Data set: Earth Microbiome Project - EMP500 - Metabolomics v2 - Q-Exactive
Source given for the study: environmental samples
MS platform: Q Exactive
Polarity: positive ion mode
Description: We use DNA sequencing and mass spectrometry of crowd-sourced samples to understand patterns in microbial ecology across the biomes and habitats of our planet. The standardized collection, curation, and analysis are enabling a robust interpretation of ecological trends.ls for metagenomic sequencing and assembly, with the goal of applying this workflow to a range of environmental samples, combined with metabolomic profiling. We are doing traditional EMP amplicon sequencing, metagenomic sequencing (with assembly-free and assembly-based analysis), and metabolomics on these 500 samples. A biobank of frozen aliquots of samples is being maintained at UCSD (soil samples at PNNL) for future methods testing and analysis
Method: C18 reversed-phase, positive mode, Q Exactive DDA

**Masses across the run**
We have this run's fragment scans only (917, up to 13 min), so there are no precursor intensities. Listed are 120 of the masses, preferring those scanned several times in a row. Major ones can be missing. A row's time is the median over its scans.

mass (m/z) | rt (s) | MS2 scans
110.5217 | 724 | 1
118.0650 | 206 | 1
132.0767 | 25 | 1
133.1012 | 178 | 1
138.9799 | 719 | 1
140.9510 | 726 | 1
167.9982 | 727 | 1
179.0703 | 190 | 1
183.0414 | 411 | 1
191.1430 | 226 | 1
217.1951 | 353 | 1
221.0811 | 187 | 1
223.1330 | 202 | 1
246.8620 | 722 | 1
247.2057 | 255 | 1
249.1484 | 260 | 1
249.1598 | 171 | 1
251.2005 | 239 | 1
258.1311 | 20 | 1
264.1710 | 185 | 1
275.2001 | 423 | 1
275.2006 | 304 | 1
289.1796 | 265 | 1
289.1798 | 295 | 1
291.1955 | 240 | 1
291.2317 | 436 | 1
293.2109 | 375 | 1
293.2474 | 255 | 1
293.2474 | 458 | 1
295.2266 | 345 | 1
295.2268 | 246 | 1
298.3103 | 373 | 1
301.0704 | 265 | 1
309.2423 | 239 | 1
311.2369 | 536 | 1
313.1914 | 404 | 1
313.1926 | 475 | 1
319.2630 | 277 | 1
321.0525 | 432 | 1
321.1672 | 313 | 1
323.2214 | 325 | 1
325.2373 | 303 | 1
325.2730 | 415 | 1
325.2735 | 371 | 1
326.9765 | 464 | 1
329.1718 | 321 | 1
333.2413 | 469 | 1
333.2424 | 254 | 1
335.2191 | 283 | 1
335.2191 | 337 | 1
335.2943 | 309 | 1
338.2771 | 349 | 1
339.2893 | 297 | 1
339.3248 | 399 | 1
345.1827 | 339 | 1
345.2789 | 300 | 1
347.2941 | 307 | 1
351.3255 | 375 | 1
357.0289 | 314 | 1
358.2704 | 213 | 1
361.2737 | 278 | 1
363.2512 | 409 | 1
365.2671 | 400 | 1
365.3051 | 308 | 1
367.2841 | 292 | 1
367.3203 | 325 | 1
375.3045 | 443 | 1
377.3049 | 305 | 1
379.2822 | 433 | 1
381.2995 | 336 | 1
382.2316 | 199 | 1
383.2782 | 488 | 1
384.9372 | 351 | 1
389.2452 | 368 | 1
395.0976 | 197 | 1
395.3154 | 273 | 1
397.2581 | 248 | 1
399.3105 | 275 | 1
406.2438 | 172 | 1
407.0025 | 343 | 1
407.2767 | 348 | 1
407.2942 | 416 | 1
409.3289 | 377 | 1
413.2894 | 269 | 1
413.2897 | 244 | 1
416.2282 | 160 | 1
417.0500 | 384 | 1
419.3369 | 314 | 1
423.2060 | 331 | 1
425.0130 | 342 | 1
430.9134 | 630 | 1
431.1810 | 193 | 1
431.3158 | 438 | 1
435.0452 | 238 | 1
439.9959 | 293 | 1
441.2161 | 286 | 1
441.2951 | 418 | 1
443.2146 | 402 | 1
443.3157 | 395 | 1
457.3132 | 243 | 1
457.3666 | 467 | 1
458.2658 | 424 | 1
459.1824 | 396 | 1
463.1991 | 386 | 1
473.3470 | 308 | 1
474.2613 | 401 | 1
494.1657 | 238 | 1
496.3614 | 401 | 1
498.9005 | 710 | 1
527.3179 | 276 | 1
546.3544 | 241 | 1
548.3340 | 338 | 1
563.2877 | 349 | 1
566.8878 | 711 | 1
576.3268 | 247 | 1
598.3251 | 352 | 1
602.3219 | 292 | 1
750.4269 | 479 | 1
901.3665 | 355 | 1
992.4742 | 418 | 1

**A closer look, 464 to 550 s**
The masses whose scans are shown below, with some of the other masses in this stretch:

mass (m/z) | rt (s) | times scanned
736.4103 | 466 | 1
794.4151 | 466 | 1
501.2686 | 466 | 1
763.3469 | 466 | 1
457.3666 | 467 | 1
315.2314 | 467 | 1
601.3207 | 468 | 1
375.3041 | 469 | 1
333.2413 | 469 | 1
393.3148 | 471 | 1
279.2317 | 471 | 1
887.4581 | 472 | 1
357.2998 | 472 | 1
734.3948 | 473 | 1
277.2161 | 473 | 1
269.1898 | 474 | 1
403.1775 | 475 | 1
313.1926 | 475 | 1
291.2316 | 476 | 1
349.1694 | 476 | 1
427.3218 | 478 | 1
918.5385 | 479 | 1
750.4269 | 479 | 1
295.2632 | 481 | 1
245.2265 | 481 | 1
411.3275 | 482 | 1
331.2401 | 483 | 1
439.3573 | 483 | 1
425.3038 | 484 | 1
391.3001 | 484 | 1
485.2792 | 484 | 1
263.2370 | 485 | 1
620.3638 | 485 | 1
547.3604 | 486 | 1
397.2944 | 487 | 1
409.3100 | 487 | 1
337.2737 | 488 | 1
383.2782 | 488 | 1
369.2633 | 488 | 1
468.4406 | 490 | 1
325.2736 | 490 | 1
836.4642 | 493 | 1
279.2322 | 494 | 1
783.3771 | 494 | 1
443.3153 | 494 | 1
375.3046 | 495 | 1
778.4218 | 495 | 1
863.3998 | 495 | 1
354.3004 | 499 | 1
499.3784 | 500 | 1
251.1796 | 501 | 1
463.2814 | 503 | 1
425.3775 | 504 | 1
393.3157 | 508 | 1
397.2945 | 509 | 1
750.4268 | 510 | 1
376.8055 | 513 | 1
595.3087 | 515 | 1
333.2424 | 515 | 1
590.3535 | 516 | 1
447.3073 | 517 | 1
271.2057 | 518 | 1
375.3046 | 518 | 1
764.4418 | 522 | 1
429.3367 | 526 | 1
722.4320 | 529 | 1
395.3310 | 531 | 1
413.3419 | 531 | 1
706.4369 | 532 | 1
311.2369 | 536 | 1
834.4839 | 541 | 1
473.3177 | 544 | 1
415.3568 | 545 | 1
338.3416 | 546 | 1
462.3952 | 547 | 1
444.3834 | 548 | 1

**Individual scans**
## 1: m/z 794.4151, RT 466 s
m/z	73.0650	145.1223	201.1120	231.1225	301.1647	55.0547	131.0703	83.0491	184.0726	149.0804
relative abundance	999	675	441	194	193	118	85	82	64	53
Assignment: Low-mass fragments fit 145.1223 C8H17O2+, 131.0703 C6H11O3+, 83.0491 C5H7O+, 73.0650 C4H9O+, 55.0547 C4H7+. No formula scored well. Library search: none.

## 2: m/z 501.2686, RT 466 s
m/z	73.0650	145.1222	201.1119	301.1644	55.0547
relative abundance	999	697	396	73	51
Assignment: Ranked ion formulas (unconfirmed): C25H41O10+, score 0.81. Under C25H41O10+: fragment formulas: 301.1644 C15H25O6+, 201.1119 C10H17O4+, 145.1222 C8H17O2+, 73.0650 C4H9O+, 55.0547 C4H7+. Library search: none.

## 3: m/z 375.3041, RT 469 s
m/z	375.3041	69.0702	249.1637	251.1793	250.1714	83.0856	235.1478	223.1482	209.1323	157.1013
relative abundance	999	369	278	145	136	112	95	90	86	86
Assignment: The ion is C28H39+. Estimated probability 1.00.
Fragment ions:
- 69.0702 C5H9+
- 83.0856 C6H11+
- 157.1013 C12H13+
- 209.1323 C16H17+
- 223.1482 C17H19+
- 235.1478 C18H19+
- 249.1637 C19H21+
- 250.1714 C19H22+•
- 251.1793 C19H23+
- 375.3041 C28H39+ (precursor)

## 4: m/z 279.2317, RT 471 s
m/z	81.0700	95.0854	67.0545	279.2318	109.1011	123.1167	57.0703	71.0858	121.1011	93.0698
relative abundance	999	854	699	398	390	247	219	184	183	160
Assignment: The ion is C18H31O2+. Estimated probability 1.00. Likely class: Fatty Acyls.
Fragment ions:
- 57.0703 C4H9+
- 67.0545 C5H7+
- 71.0858 C5H11+
- 81.0700 C6H9+
- 93.0698 C7H9+
- 95.0854 C7H11+
- 109.1011 C8H13+
- 279.2318 C18H31O2+ (precursor)

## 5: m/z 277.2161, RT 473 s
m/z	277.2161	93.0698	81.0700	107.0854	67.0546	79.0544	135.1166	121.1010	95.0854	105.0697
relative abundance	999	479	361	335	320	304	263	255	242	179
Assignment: The ion is C18H29O2+. Estimated probability 1.00.
Fragment ions:
- 67.0546 C5H7+
- 79.0544 C6H7+
- 81.0700 C6H9+
- 93.0698 C7H9+
- 95.0854 C7H11+
- 105.0697 C8H9+
- 107.0854 C8H11+
- 277.2161 C18H29O2+ (precursor)

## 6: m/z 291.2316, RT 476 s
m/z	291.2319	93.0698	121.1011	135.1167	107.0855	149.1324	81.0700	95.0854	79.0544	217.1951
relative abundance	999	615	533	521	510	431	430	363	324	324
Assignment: The ion is C19H31O2+. Estimated probability 1.00.
Fragment ions:
- 79.0544 C6H7+
- 81.0700 C6H9+
- 93.0698 C7H9+
- 95.0854 C7H11+
- 107.0855 C8H11+
- 149.1324 C11H17+
- 217.1951 C16H25+ (C3H6O2 lost)
- 291.2319 C19H31O2+ (precursor)

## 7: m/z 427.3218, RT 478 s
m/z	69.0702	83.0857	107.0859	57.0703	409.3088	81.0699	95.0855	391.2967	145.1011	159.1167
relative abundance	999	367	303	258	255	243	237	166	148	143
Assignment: Level 3: related to the [M+H]+ ion of Ergosterol peroxide, CC(C)C(C)C=CC(C)C1CCC2C1(C)CCC1C23C=CC2(CC(O)CCC12C)OO3, with -H2 (-2.0157 Da). Formula C28H42O3, [M+H]+. The scaffold is a hypothesis.
Fragment ions:
- 57.0703 C4H9+
- 69.0702 C5H9+
- 81.0699 C6H9+
- 83.0857 C6H11+
- 95.0855 C7H11+
- 107.0859 C8H11+
- 159.1167 C12H15+
- 409.3088 C28H41O2+ (H2O lost)

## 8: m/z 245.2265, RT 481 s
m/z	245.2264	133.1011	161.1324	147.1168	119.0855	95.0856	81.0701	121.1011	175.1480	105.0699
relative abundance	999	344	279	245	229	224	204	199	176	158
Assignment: The ion is C18H29+. Estimated probability 1.00.
Fragment ions:
- 81.0701 C6H9+
- 95.0856 C7H11+
- 105.0699 C8H9+
- 119.0855 C9H11+
- 161.1324 C12H17+ (C6H12 lost)
- 175.1480 C13H19+ (C5H10 lost)
- 245.2264 C18H29+ (precursor)

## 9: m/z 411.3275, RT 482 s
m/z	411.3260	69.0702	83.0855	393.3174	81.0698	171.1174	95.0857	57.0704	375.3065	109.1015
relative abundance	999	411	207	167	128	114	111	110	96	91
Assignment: The ion is C28H43O2+. Estimated probability 1.00. Likely class: Steroids and steroid derivatives.
Fragment ions:
- 57.0704 C4H9+
- 69.0702 C5H9+
- 81.0698 C6H9+
- 83.0855 C6H11+
- 95.0857 C7H11+
- 109.1015 C8H13+
- 171.1174 C13H15+
- 411.3260 C28H43O2+ (precursor)

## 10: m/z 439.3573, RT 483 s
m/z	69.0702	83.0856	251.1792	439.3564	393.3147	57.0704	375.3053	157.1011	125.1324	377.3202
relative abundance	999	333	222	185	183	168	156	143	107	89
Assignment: Ion formula probably C30H47O2+. Estimated probability 0.88. Likely class: Steroids and steroid derivatives.
Fragment ions:
- 57.0704 C4H9+
- 69.0702 C5H9+
- 83.0856 C6H11+
- 125.1324 C9H17+
- 157.1011 C12H13+
- 251.1792 C19H23+
- 375.3053 C28H39+
- 377.3202 C28H41+ (C2H6O2 lost)
- 393.3147 C28H41O+ (C2H6O lost)
- 439.3564 C30H47O2+ (precursor)

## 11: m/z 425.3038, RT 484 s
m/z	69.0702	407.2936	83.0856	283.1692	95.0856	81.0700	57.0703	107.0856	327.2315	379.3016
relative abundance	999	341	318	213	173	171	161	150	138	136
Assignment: The ion is C28H41O3+. Estimated probability 1.00. Likely class: Steroids and steroid derivatives.
Fragment ions:
- 57.0703 C4H9+
- 69.0702 C5H9+
- 81.0700 C6H9+
- 83.0856 C6H11+
- 95.0856 C7H11+
- 107.0856 C8H11+
- 283.1692 C19H23O2+
- 327.2315 C22H31O2+ (C6H10O lost)
- 407.2936 C28H39O2+ (H2O lost)

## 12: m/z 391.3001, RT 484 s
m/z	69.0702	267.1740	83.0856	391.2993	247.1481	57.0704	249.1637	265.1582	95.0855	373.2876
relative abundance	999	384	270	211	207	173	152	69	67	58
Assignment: The ion is C28H39O+. Estimated probability 0.97.
Fragment ions:
- 57.0704 C4H9+
- 69.0702 C5H9+
- 83.0856 C6H11+
- 95.0855 C7H11+
- 247.1481 C19H19+
- 249.1637 C19H21+
- 265.1582 C19H21O+
- 267.1740 C19H23O+
- 373.2876 C28H37+ (H2O lost)
- 391.2993 C28H39O+ (precursor)

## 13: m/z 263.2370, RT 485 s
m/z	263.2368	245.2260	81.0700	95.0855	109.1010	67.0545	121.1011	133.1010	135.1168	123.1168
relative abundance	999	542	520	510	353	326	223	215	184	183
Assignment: The ion is C18H31O+. Estimated probability 1.00.
Fragment ions:
- 67.0545 C5H7+
- 81.0700 C6H9+
- 95.0855 C7H11+
- 109.1010 C8H13+
- 245.2260 C18H29+ (H2O lost)
- 263.2368 C18H31O+ (precursor)

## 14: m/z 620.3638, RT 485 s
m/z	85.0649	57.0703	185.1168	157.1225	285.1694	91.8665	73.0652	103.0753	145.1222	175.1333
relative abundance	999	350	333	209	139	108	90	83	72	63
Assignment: Ion C30H54NO12+, likely [M+NH4]+ of C30H50O12; structure open. Estimated probability 0.71. Likely class: Carboxylic acids and derivatives.
Fragment ions:
- 57.0703 C4H9+
- 73.0652 C4H9O+
- 85.0649 C5H9O+
- 103.0753 C5H11O2+
- 145.1222 C8H17O2+
- 157.1225 C9H17O2+
- 175.1333 C9H19O3+
- 185.1168 C10H17O3+
- 285.1694 C15H25O5+

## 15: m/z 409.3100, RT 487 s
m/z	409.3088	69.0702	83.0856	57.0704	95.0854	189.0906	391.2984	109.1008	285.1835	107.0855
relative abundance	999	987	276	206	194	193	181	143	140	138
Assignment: The ion is C28H41O2+. Estimated probability 0.99. Likely class: Steroids and steroid derivatives.
Fragment ions:
- 57.0704 C4H9+
- 69.0702 C5H9+
- 83.0856 C6H11+
- 95.0854 C7H11+
- 107.0855 C8H11+
- 109.1008 C8H13+
- 189.0906 C12H13O2+
- 391.2984 C28H39O+ (H2O lost)
- 409.3088 C28H41O2+ (precursor)

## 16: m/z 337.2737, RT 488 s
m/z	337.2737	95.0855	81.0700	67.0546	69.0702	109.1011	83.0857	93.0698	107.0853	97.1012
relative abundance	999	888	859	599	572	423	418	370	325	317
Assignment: The ion is C21H37O3+. Estimated probability 1.00.
Fragment ions:
- 67.0546 C5H7+
- 69.0702 C5H9+
- 81.0700 C6H9+
- 83.0857 C6H11+
- 93.0698 C7H9+
- 95.0855 C7H11+
- 97.1012 C7H13+
- 107.0853 C8H11+
- 109.1011 C8H13+
- 337.2737 C21H37O3+ (precursor)

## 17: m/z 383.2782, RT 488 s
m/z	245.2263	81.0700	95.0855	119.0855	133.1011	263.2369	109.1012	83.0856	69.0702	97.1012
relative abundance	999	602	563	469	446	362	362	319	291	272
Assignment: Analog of Neodihydroprotolichesterinic acid (CC1C(=O)OC(CCCCCCCCCC(C)(C)C)C1C(=O)O); mass difference +56.0262, +C3H4O. So [M+H]+ of C22H38O5. The link is tentative.
Fragment ions:
- 69.0702 C5H9+
- 81.0700 C6H9+
- 83.0856 C6H11+
- 95.0855 C7H11+
- 97.1012 C7H13+
- 109.1012 C8H13+
- 119.0855 C9H11+
- 245.2263 C18H29+
- 263.2369 C18H31O+

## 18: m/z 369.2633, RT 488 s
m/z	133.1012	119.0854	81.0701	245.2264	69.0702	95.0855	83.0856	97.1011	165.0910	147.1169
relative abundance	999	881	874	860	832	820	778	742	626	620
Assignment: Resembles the [M+H]+ spectrum of Rangiformic acid (CCCCCCCCCCCCCCC(C(=O)OC)C(CC(=O)O)C(=O)O, m/z 387.2741); the precursor differs by -H2O. Ion formula C21H37O5+. Suggests water lost: an anhydro form, or an in-source dehydration ion of the same compound.
Fragment ions:
- 69.0702 C5H9+
- 81.0701 C6H9+
- 83.0856 C6H11+
- 95.0855 C7H11+
- 97.1011 C7H13+
- 119.0854 C9H11+
- 165.0910 C10H13O2+
- 245.2264 C18H29+

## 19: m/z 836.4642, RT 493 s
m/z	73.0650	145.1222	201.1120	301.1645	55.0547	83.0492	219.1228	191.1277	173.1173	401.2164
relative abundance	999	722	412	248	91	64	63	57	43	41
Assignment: Low-mass fragments fit 145.1222 C8H17O2+, 83.0492 C5H7O+, 73.0650 C4H9O+, 55.0547 C4H7+. No formula scored well. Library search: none.

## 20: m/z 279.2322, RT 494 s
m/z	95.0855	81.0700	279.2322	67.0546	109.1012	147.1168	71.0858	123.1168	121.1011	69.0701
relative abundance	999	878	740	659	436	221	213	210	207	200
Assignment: The ion is C18H31O2+. Estimated probability 1.00. Likely class: Fatty Acyls.
Fragment ions:
- 67.0546 C5H7+
- 69.0701 C5H9+
- 71.0858 C5H11+
- 81.0700 C6H9+
- 95.0855 C7H11+
- 109.1012 C8H13+
- 279.2322 C18H31O2+ (precursor)

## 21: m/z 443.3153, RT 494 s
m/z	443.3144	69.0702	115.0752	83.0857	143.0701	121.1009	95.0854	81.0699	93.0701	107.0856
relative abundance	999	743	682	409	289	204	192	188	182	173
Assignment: The ion is C28H43O4+. Estimated probability 0.93.
Fragment ions:
- 69.0702 C5H9+
- 81.0699 C6H9+
- 83.0857 C6H11+
- 93.0701 C7H9+
- 95.0854 C7H11+
- 107.0856 C8H11+
- 115.0752 C6H11O2+
- 143.0701 C7H11O3+
- 443.3144 C28H43O4+ (precursor)

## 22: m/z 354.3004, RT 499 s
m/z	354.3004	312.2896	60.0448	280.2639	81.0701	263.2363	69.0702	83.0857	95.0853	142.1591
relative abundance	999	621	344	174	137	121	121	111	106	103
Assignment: The ion is C21H40NO3+. Estimated probability 1.00. Likely class: Fatty Acyls.
Fragment ions:
- 60.0448 C2H6NO+
- 69.0702 C5H9+
- 81.0701 C6H9+
- 83.0857 C6H11+
- 95.0853 C7H11+
- 142.1591 C9H20N+
- 263.2363 C18H31O+ (C3H9NO2 lost)
- 280.2639 C18H34NO+ (C3H6O2 lost)
- 312.2896 C19H38NO2+ (C2H2O lost)
- 354.3004 C21H40NO3+ (precursor)

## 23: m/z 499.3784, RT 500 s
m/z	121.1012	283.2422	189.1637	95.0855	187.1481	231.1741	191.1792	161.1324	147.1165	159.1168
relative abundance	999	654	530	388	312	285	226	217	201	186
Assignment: The ion is C32H51O4+. Estimated probability 1.00. Likely class: Prenol lipids.
Fragment ions:
- 95.0855 C7H11+
- 159.1168 C12H15+
- 161.1324 C12H17+
- 187.1481 C14H19+
- 189.1637 C14H21+
- 191.1792 C14H23+
- 231.1741 C16H23O+
- 283.2422 C21H31+

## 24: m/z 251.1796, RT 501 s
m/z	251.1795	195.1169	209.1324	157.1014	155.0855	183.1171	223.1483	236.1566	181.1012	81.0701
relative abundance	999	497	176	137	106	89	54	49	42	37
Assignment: The ion is C19H23+. Estimated probability 0.99.
Fragment ions:
- 81.0701 C6H9+
- 155.0855 C12H11+ (C7H12 lost)
- 157.1014 C12H13+ (C7H10 lost)
- 181.1012 C14H13+ (C5H10 lost)
- 183.1171 C14H15+ (C5H8 lost)
- 195.1169 C15H15+ (C4H8 lost)
- 209.1324 C16H17+ (C3H6 lost)
- 223.1483 C17H19+ (C2H4 lost)
- 251.1795 C19H23+ (precursor)

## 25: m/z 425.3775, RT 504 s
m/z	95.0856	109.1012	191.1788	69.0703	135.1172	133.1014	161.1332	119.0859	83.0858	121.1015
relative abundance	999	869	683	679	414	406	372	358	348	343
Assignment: The ion is C30H49O+. Estimated probability 1.00.
Fragment ions:
- 69.0703 C5H9+
- 83.0858 C6H11+
- 95.0856 C7H11+
- 109.1012 C8H13+
- 119.0859 C9H11+
- 161.1332 C12H17+
- 191.1788 C14H23+

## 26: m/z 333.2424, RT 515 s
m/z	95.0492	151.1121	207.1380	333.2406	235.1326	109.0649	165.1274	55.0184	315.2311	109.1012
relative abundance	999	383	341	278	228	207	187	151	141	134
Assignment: The ion is C21H33O3+. Estimated probability 1.00.
Fragment ions:
- 55.0184 C3H3O+
- 95.0492 C6H7O+
- 109.0649 C7H9O+
- 109.1012 C8H13+
- 151.1121 C10H15O+
- 165.1274 C11H17O+
- 207.1380 C13H19O2+
- 235.1326 C14H19O3+ (C7H14 lost)
- 315.2311 C21H31O2+ (H2O lost)
- 333.2406 C21H33O3+ (precursor)

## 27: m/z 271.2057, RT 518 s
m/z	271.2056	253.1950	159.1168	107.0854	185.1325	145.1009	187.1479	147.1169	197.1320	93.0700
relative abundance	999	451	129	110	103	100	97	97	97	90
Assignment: The ion is C19H27O+. Estimated probability 1.00. Likely class: Steroids and steroid derivatives.
Fragment ions:
- 93.0700 C7H9+
- 107.0854 C8H11+
- 159.1168 C12H15+
- 185.1325 C14H17+ (C5H10O lost)
- 187.1479 C14H19+ (C5H8O lost)
- 197.1320 C15H17+ (C4H10O lost)
- 253.1950 C19H25+ (H2O lost)
- 271.2056 C19H27O+ (precursor)

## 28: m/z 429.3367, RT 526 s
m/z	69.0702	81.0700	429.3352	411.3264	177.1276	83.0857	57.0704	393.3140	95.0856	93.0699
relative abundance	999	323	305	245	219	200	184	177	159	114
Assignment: Formula C28H44O3, ion [M+H]+. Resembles Ergosterol peroxide (CC(C)C(C)C=CC(C)C1CCC2C1(C)CCC1C23C=CC2(CC(O)CCC12C)OO3) but not peak for peak; possibly an isomer. (Steroids and steroid derivatives).
Fragment ions:
- 57.0704 C4H9+
- 69.0702 C5H9+
- 81.0700 C6H9+
- 83.0857 C6H11+
- 93.0699 C7H9+
- 95.0856 C7H11+
- 393.3140 C28H41O+ (2 H2O lost)
- 411.3264 C28H43O2+ (H2O lost)
- 429.3352 C28H45O3+ (precursor)

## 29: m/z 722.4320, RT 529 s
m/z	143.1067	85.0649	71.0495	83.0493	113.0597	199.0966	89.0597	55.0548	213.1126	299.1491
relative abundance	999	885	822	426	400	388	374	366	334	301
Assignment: Ranked ion formulas (unconfirmed): C35H64NO14+, score 0.63. If right, neutral C35H60O14, [M+NH4]+. Under C35H64NO14+: assigned product ions: 299.1491 C15H23O6+, 213.1126 C11H17O4+, 199.0966 C10H15O4+, 143.1067 C8H15O2+, 113.0597 C6H9O2+, 89.0597 C4H9O2+, 85.0649 C5H9O+, 83.0493 C5H7O+, 71.0495 C4H7O+, 55.0548 C4H7+. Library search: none.

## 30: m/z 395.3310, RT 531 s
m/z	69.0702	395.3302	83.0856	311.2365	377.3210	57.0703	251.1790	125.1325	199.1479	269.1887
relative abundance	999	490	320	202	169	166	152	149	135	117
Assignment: The ion is C28H43O+. Estimated probability 1.00. Likely class: Steroids and steroid derivatives.
Fragment ions:
- 57.0703 C4H9+
- 69.0702 C5H9+
- 83.0856 C6H11+
- 125.1325 C9H17+
- 199.1479 C15H19+
- 251.1790 C19H23+
- 311.2365 C22H31O+ (C6H12 lost)
- 377.3210 C28H41+ (H2O lost)
- 395.3302 C28H43O+ (precursor)

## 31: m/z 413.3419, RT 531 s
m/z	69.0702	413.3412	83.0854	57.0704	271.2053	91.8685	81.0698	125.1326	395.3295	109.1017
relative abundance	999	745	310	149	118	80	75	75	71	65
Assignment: The ion is C28H45O2+. Estimated probability 1.00.
Fragment ions:
- 57.0704 C4H9+
- 69.0702 C5H9+
- 81.0698 C6H9+
- 83.0854 C6H11+
- 109.1017 C8H13+
- 125.1326 C9H17+
- 271.2053 C19H27O+
- 395.3295 C28H43O+ (H2O lost)
- 413.3412 C28H45O2+ (precursor)

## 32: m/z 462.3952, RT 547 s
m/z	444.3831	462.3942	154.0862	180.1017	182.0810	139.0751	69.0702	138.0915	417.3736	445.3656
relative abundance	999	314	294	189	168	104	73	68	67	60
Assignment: The ion is C29H52NO3+. Estimated probability 0.92.
Fragment ions:
- 69.0702 C5H9+
- 138.0915 C8H12NO+
- 139.0751 C8H11O2+
- 154.0862 C8H12NO2+
- 180.1017 C10H14NO2+
- 182.0810 C9H12NO3+
- 417.3736 C28H49O2+ (CH3NO lost)
- 444.3831 C29H50NO2+ (H2O lost)
- 462.3942 C29H52NO3+ (precursor)

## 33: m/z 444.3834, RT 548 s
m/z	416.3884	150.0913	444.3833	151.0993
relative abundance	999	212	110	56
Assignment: Ion formula probably C29H50NO2+. This ion alone may not settle the call. Estimated probability 0.88.
Fragment ions:
- 150.0913 C9H12NO+
- 416.3884 C28H50NO+ (CO lost)
- 444.3833 C29H50NO2+ (precursor)

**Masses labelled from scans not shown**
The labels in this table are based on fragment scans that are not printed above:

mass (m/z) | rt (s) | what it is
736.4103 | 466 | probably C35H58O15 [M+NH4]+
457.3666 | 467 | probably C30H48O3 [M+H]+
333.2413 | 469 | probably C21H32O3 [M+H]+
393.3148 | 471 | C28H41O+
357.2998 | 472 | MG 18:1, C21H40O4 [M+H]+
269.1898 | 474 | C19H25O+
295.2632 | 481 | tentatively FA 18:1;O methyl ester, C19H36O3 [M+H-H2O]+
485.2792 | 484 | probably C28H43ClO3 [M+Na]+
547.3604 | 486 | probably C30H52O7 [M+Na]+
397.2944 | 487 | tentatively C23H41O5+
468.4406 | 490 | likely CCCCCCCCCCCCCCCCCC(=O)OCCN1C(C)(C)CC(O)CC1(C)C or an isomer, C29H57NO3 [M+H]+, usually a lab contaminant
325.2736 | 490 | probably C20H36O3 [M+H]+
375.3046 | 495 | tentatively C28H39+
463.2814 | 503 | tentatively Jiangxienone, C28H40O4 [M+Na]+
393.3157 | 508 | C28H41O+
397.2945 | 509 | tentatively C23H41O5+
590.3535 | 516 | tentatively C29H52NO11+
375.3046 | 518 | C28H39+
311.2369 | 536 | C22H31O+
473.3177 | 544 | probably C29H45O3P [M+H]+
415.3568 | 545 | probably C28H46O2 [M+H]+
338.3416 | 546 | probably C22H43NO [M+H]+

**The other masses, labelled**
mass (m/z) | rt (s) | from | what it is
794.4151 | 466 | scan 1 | unknown
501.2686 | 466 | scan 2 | unknown
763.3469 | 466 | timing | probably [M+2Na-H]+ of the molecule that gives 736.4103 (C35H58O15)
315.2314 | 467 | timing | probably [M+H-H2O]+ of the molecule that gives 333.2413 (C21H32O3)
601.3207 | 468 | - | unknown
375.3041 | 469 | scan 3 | C28H39+
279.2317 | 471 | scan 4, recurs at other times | C18H31O2+ (perhaps background, or a peak's tail)
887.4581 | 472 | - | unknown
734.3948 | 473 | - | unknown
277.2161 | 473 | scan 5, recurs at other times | C18H29O2+ (perhaps background, or a peak's tail)
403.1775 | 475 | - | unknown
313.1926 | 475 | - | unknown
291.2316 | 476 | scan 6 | C19H31O2+
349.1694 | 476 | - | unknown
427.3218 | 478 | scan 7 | probably C28H42O3 [M+H]+
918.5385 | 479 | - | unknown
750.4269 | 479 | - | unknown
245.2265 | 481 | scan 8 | C18H29+
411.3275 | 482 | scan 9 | C28H43O2+
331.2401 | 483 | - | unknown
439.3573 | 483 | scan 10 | tentatively C30H47O2+
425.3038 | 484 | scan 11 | C28H41O3+
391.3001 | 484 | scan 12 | C28H39O+
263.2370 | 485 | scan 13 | C18H31O+
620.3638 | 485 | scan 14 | probably C30H50O12 [M+NH4]+
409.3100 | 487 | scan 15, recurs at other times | C28H41O2+ (perhaps background, or a peak's tail)
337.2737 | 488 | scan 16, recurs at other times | C21H37O3+ (perhaps background, or a peak's tail)
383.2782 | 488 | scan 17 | probably C22H38O5 [M+H]+
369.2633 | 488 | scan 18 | C21H37O5+
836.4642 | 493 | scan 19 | unknown
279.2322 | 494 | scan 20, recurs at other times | C18H31O2+ (perhaps background, or a peak's tail)
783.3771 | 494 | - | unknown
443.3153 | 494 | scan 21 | C28H43O4+
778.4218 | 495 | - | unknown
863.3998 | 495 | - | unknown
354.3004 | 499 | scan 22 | C21H40NO3+
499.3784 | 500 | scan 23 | C32H51O4+
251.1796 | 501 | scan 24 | C19H23+
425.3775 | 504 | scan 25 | C30H49O+
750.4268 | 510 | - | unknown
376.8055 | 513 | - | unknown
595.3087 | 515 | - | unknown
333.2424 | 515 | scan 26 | C21H33O3+
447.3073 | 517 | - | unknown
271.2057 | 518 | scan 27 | C19H27O+
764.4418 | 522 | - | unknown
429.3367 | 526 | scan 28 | tentatively Ergosterol peroxide or an isomer, C28H44O3 [M+H]+
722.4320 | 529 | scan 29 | unknown
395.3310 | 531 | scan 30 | C28H43O+
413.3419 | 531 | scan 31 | C28H45O2+
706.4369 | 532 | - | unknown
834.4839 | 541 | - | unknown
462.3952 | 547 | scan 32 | C29H52NO3+
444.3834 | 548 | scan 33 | tentatively C29H50NO2+

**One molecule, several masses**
- At 466 s, 2 masses probably come from one molecule, C35H58O15: 736.4103 [M+NH4]+ and 763.3469 [M+2Na-H]+.
- At 469 s, 2 masses probably come from one molecule, C21H32O3: 333.2413 [M+H]+ and 315.2314 [M+H-H2O]+.